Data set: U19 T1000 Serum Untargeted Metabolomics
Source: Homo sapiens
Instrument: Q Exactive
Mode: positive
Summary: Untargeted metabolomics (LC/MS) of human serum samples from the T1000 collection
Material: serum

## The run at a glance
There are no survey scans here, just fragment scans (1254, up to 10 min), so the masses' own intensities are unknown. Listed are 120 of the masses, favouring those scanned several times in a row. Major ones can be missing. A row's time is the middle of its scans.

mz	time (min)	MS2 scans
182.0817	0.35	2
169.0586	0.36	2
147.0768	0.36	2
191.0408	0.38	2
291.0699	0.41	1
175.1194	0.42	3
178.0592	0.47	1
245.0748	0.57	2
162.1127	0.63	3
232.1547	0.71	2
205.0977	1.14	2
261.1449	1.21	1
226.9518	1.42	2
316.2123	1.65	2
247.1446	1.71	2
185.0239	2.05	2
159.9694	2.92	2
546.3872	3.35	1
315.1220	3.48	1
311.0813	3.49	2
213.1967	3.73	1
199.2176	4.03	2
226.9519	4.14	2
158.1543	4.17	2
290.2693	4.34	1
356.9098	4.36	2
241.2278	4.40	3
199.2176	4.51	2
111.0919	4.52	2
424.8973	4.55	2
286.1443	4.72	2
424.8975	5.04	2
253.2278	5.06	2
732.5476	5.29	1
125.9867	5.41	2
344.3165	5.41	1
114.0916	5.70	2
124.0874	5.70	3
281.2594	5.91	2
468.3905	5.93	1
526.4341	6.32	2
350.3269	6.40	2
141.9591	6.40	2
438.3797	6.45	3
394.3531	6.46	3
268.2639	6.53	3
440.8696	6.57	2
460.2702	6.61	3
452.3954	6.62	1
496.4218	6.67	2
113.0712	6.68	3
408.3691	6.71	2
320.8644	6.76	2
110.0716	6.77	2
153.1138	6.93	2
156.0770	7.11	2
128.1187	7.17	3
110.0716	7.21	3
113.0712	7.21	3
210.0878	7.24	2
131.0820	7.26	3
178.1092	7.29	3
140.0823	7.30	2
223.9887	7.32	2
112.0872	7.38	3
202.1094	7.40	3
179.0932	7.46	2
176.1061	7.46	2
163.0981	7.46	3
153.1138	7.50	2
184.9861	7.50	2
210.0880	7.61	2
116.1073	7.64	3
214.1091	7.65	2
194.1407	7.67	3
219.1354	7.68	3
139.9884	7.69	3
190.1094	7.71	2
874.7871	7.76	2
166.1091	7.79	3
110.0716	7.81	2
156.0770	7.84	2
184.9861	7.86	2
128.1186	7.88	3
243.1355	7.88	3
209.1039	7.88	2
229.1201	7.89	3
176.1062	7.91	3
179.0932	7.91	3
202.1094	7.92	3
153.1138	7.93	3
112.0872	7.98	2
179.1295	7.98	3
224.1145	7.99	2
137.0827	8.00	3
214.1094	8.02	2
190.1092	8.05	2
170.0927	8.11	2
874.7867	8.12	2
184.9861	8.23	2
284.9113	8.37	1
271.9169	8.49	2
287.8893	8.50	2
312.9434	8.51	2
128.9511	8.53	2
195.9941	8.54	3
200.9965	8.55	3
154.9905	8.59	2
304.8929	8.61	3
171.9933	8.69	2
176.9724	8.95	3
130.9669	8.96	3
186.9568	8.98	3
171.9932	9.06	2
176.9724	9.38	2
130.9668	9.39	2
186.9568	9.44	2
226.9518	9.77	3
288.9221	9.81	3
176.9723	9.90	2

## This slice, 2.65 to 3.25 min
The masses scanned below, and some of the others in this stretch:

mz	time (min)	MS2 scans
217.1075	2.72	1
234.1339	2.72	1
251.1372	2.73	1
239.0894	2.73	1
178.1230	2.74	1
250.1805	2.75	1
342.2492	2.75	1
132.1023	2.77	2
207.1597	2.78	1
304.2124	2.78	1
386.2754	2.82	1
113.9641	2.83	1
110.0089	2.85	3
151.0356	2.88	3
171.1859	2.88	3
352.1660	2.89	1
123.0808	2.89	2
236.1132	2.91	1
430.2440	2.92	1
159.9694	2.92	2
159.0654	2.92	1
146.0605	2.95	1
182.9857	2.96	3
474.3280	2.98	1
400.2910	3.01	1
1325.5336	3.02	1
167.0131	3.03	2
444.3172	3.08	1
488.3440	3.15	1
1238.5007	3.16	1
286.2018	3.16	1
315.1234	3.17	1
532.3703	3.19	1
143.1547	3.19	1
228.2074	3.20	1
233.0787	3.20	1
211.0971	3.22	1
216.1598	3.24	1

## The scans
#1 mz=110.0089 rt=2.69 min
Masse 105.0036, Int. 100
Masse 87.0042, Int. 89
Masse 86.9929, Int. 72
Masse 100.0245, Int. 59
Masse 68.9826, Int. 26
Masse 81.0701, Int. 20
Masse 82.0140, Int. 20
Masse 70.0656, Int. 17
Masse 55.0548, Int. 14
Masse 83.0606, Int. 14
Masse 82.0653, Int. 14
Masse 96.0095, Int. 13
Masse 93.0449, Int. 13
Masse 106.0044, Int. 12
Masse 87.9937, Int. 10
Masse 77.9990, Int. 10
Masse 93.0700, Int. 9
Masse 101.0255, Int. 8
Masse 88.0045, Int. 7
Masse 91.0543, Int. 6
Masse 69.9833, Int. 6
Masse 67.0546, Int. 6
Reads as magnesium adduct ion (MgC3H4NO2+).

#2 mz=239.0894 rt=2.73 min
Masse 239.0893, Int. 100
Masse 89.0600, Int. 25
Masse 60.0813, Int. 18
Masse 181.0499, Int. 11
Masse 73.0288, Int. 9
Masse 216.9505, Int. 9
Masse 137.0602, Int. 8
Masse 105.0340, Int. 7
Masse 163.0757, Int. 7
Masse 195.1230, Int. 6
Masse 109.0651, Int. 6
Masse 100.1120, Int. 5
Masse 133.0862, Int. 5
[M+Na]+ of C10H16O5; best candidate, uncertain: Lactone G (AA-DEG), O=C1CCCCC(=O)OCCOCCO1. Another ion of the same compound would help confirm this.
Peaks:
- 239.0893: C10H16NaO5+ precursor
- 163.0757: C10H11O2+
- 137.0602: C8H9O2+
- 133.0862: C6H13O3+
- 109.0651: C7H9O+
- 105.0340: C7H5O+
- 89.0600: C4H9O2+
- 73.0288: C3H5O2+

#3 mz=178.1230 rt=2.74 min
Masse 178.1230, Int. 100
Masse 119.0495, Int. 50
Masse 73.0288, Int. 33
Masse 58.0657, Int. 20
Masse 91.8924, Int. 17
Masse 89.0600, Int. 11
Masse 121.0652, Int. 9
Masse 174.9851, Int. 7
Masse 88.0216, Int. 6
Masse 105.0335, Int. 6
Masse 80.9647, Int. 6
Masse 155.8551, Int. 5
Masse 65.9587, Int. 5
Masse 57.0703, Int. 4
Likely formula C11H15NO ([M+H]+, ion C11H16NO+).

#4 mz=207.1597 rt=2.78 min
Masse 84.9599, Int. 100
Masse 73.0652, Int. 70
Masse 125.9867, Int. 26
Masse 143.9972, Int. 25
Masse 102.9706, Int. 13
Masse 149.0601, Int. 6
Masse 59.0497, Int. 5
Likely formula C10H22O4 ([M+H]+, ion C10H23O4+). Some main peaks are unassigned, so the spectrum may be mixed.

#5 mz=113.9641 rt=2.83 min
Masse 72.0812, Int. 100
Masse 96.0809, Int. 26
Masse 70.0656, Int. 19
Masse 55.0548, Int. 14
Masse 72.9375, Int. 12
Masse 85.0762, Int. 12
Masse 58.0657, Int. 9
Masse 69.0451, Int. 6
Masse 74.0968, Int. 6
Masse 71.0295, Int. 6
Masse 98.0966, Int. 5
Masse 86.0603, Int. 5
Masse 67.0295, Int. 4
Unknown.

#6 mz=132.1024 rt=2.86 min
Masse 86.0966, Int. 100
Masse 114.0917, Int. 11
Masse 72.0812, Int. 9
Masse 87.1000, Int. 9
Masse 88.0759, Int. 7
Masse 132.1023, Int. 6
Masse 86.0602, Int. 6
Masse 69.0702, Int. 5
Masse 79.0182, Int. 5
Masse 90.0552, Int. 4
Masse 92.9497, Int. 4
Tentatively Leucine, CC(C)CC(N)C(=O)O or a related isomer (C6H13NO2, [M+H]+). Class: Carboxylic acids and derivatives.
Peaks:
- 132.1023: C6H14NO2+ precursor
- 114.0917: C6H12NO+ loss of H2O
- 90.0552: C3H8NO2+ loss of C3H6
- 88.0759: C4H10NO+ loss of C2H4O
- 86.0966: C5H12N+ loss of CH2O2
- 86.0602: C4H8NO+ loss of C2H6O
- 72.0812: C4H10N+ loss of C2H4O2
- 69.0702: C5H9+ loss of CH5NO2

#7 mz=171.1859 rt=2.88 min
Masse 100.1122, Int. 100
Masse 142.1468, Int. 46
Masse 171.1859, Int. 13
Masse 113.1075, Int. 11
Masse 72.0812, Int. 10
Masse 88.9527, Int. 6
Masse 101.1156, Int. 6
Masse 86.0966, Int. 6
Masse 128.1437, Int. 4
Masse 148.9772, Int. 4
Likely formula C10H22N2 ([M+H]+, ion C10H23N2+).
Peaks:
- 171.1859: C10H23N2+ precursor
- 128.1437: C8H18N+ loss of C2H5N
- 113.1075: C6H13N2+ loss of C4H10
- 100.1122: C6H14N+ loss of C4H9N
- 86.0966: C5H12N+ loss of C5H11N
- 72.0812: C4H10N+ loss of C6H13N
Chance of each structure for C10H22N2 [M+H]+:
- N,N,N',N'-tetraethylethene-1,2-diamine, CCN(C=CN(CC)CC)CC, p=17%
- not listed, p=83%

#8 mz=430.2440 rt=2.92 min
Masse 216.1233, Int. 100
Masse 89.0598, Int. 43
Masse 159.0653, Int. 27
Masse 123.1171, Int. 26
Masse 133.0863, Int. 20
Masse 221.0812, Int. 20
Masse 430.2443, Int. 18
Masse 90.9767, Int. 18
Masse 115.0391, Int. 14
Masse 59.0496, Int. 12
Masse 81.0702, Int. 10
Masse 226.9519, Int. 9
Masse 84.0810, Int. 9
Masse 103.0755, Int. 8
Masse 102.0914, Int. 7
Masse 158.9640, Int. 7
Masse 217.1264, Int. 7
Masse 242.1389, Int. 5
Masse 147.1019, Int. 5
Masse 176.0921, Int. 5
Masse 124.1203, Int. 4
[M+H]+ of C21H35NO8; best candidate, uncertain: COC(=O)CCC(=O)OCCN1C(C)(C)CC(OC(=O)CCC(=O)OC)CC1(C)C.
Peaks:
- 430.2443: C21H36NO8+ precursor
- 242.1389: C12H20NO4+
- 221.0812: C12H13O4+
- 216.1233: C10H18NO4+
- 176.0921: C7H14NO4+
- 159.0653: C7H11O4+
- 147.1019: C7H15O3+
- 133.0863: C6H13O3+
- 123.1171: C9H15+
- 115.0391: C5H7O3+
- 103.0755: C5H11O2+
- 102.0914: C5H12NO+
- 89.0598: C4H9O2+
- 84.0810: C5H10N+
- 81.0702: C6H9+
- 59.0496: C3H7O+
Chance of each structure for C21H35NO8 [M+H]+:
- COC(=O)CCC(=O)OCCN1C(C)(C)CC(OC(=O)CCC(=O)OC)CC1(C)C, p=66%
- not listed, p=34%

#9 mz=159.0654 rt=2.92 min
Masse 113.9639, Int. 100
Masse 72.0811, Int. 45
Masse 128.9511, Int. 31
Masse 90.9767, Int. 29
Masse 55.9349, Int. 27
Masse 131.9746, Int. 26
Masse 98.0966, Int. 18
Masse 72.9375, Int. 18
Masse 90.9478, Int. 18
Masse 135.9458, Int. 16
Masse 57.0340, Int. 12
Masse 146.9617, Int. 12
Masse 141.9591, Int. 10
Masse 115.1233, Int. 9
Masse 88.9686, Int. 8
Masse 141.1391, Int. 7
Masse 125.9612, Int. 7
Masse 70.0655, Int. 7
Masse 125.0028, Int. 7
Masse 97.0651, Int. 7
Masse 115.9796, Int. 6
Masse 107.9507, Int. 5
Composition C7H11O4+; not identified further. A better scan would help confirm this. Some main peaks are unassigned, so the spectrum may be mixed.

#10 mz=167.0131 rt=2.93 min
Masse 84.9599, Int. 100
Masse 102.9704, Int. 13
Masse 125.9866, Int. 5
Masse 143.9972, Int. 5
Likely inorganic or metal-containing ion.

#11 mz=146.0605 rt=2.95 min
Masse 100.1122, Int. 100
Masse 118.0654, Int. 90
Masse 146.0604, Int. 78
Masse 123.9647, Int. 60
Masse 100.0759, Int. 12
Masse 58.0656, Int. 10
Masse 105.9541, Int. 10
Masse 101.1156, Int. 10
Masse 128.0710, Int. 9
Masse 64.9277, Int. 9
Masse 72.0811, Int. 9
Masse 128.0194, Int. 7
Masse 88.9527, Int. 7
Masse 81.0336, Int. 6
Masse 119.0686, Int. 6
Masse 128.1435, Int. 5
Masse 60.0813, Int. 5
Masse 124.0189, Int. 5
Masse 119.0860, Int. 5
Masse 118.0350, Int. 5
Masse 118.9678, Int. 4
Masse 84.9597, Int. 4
Composition C9H8NO+; not identified further.

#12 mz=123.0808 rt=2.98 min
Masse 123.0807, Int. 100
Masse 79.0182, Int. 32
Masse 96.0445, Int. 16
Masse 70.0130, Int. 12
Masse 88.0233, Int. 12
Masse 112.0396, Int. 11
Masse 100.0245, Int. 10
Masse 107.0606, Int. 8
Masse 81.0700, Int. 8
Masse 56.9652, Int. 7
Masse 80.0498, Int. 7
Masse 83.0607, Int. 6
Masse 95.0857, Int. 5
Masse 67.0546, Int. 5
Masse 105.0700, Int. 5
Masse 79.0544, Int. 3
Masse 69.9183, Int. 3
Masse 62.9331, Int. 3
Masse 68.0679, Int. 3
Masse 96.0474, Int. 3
Likely formula C8H10O ([M+H]+, ion C8H11O+).

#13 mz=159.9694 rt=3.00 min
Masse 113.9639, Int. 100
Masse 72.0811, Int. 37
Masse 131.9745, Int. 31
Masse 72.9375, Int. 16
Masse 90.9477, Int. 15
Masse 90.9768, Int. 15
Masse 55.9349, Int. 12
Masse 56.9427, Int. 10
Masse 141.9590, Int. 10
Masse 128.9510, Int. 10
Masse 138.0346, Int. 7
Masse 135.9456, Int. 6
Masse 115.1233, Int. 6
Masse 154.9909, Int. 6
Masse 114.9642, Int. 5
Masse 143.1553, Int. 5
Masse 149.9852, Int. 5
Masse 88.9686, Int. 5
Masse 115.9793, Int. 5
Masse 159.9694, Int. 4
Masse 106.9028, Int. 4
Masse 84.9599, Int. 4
Likely inorganic or metal-containing ion.

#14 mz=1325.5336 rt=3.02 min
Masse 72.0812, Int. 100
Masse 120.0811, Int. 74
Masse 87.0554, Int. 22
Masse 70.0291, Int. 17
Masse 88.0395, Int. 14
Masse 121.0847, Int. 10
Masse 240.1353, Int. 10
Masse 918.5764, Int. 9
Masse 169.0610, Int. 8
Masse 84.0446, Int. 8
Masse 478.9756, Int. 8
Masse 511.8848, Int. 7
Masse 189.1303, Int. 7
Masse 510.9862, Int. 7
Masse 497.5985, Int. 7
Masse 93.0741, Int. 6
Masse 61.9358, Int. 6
Small ions: 169.0610 C7H9N2O3+, 120.0811 C8H10N+, 88.0395 C3H6NO2+, 87.0554 C3H7N2O+, 84.0446 C4H6NO+, 72.0812 C4H10N+, 70.0291 C3H4NO+. Often a marker: 120.0811 (phenylalanine immonium); isomers are possible.

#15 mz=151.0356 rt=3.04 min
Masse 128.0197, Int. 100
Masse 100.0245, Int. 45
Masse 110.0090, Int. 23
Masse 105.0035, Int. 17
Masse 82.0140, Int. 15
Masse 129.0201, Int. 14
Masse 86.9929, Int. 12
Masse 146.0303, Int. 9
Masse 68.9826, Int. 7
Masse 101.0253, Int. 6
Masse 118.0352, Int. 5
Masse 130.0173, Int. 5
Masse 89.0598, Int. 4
Reads as magnesium adduct ion (MgC5H7N2O2+).

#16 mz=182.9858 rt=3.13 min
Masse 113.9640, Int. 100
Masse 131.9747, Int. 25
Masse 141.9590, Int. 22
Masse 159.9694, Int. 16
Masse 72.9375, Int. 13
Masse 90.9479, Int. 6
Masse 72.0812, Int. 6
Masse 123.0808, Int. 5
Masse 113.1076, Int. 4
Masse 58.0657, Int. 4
Likely inorganic or metal-containing ion.

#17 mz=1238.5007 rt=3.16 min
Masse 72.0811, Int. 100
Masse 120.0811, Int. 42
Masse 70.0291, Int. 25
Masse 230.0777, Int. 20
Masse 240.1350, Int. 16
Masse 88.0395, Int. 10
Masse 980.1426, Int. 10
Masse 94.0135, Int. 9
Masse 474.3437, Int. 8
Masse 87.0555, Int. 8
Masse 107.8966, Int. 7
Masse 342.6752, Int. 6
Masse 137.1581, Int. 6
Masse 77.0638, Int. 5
Small ions: 120.0811 C8H10N+, 88.0395 C3H6NO2+, 87.0555 C3H7N2O+, 72.0811 C4H10N+, 70.0291 C3H4NO+. Often a marker: 120.0811 (phenylalanine immonium); isomers are possible.

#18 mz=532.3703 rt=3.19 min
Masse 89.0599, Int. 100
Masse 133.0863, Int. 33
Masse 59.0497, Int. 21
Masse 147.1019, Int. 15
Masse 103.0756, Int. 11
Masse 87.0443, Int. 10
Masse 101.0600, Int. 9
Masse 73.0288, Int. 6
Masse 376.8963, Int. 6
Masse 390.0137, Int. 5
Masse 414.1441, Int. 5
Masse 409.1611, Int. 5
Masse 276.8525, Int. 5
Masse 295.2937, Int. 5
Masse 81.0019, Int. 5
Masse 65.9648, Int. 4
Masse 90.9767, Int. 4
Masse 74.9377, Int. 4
Likely formula C24H50O11 ([M+NH4]+, ion C24H54NO11+).
Peaks:
- 147.1019: C7H15O3+
- 133.0863: C6H13O3+
- 103.0756: C5H11O2+
- 101.0600: C5H9O2+
- 89.0599: C4H9O2+
- 87.0443: C4H7O2+
- 73.0288: C3H5O2+
- 59.0497: C3H7O+
Chance of each structure for C24H50O11 [M+NH4]+:
- COCCOCCOCCOCCOCCOCCOCCOCCOCCOCCOC(C)C, p=17%
- not listed, p=83%

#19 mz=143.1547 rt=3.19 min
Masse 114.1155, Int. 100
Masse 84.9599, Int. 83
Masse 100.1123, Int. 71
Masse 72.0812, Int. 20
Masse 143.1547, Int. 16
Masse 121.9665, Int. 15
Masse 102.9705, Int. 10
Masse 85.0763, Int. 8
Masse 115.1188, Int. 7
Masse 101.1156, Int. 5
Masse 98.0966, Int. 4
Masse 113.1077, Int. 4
Likely formula C8H18N2 ([M+H]+, ion C8H19N2+).
Peaks:
- 143.1547: C8H19N2+ precursor
- 113.1077: C6H13N2+ loss of C2H6
- 100.1123: C6H14N+ loss of C2H5N
- 98.0966: C6H12N+ loss of C2H7N
- 85.0763: C4H9N2+ loss of C4H10
- 72.0812: C4H10N+ loss of C4H9N

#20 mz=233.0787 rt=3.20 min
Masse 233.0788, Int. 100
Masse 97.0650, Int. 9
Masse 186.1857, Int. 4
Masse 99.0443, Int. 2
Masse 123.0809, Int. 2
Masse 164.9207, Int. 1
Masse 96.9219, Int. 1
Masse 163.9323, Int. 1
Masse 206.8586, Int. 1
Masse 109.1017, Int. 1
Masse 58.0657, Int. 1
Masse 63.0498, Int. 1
Likely formula C11H14O4 ([M+Na]+, ion C11H14NaO4+). A better scan would help confirm this.
Peaks:
- 233.0788: C11H14NaO4+ precursor
- 123.0809: C8H11O+
- 109.1017: C8H13+
- 99.0443: C5H7O2+
- 97.0650: C6H9O+

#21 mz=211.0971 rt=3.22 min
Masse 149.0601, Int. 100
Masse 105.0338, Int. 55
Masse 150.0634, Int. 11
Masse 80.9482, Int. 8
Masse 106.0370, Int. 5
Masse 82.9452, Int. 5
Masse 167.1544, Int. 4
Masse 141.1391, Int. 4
Comes out with scan 20, and the two masses fit one molecule, C11H14O4, as [M+Na]+ there and [M+H]+ here. Likely 2-(2-Hydroxyethoxy)ethyl benzoate, O=C(OCCOCCO)c1ccccc1 (C11H14O4, [M+H]+).
Peaks:
- 149.0601: C9H9O2+ loss of C2H6O2
- 105.0338: C7H5O+ benzoyl
Chance of each structure for C11H14O4 [M+H]+:
- 2-(2-Hydroxyethoxy)ethyl benzoate, O=C(OCCOCCO)c1ccccc1, p=73%
- not listed, p=27%

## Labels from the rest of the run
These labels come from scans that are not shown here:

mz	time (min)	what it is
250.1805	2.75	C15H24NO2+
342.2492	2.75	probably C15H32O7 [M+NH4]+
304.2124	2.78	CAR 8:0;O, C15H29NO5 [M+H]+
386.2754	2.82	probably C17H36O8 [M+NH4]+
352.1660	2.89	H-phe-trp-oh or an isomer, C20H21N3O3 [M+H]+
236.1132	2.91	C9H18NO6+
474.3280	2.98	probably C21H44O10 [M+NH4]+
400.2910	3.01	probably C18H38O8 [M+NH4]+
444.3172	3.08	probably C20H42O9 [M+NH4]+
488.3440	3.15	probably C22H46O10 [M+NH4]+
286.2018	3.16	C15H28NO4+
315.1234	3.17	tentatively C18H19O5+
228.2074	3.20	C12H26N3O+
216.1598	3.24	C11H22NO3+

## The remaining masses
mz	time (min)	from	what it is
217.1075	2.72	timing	probably [M+H]+ of the molecule that gives 239.0894 (tentatively Lactone G (AA-DEG)), usually a lab contaminant
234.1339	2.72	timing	probably [M+NH4]+ of the molecule that gives 239.0894 (tentatively Lactone G (AA-DEG)), usually a lab contaminant
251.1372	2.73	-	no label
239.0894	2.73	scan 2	tentatively Lactone G (AA-DEG), C10H16O5 [M+Na]+, usually a lab contaminant
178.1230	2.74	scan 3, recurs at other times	probably C11H15NO [M+H]+ (perhaps background, or a peak's tail)
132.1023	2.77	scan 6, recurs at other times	tentatively Leucine or an isomer, C6H13NO2 [M+H]+ (perhaps background, or a peak's tail)
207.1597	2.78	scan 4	probably C10H22O4 [M+H]+ (the spectrum may be mixed)
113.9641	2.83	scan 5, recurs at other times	no label (perhaps background, or a peak's tail)
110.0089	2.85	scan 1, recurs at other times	probably a magnesium adduct ion (perhaps background, or a peak's tail)
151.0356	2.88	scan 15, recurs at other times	probably a magnesium adduct ion (perhaps background, or a peak's tail)
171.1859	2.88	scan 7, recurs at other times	probably C10H22N2 [M+H]+ (perhaps background, or a peak's tail)
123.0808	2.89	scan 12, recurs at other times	probably C8H10O [M+H]+ (perhaps background, or a peak's tail)
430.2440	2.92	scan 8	tentatively COC(=O)CCC(=O)OCCN1C(C)(C)CC(OC(=O)CCC(=O)OC)CC1(C)C, C21H35NO8 [M+H]+, usually a lab contaminant
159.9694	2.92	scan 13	probably an inorganic or metal-containing ion
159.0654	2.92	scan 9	probably C7H11O4+ (the spectrum may be mixed)
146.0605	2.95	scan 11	probably C9H8NO+
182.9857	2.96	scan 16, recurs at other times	probably an inorganic or metal-containing ion (perhaps background, or a peak's tail)
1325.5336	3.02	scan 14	no label
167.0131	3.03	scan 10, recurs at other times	probably an inorganic or metal-containing ion (perhaps background, or a peak's tail)
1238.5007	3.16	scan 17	no label
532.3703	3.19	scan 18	probably C24H50O11 [M+NH4]+
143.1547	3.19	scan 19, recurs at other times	probably C8H18N2 [M+H]+ (perhaps background, or a peak's tail)
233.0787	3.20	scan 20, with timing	probably [M+Na]+ of the molecule that gives 211.0971 (likely 2-(2-Hydroxyethoxy)ethyl benzoate), usually a lab contaminant
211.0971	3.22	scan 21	likely 2-(2-Hydroxyethoxy)ethyl benzoate, C11H14O4 [M+H]+, usually a lab contaminant

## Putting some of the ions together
- At 2.73 min, 3 masses probably come from one molecule, tentatively Lactone G (AA-DEG) (C10H16O5), usually a lab contaminant: 239.0894 [M+Na]+, 217.1075 [M+H]+ and 234.1339 [M+NH4]+.
- At 3.22 min, 2 masses probably come from one molecule, likely 2-(2-Hydroxyethoxy)ethyl benzoate (C11H14O4), usually a lab contaminant: 211.0971 [M+H]+ and 233.0787 [M+Na]+.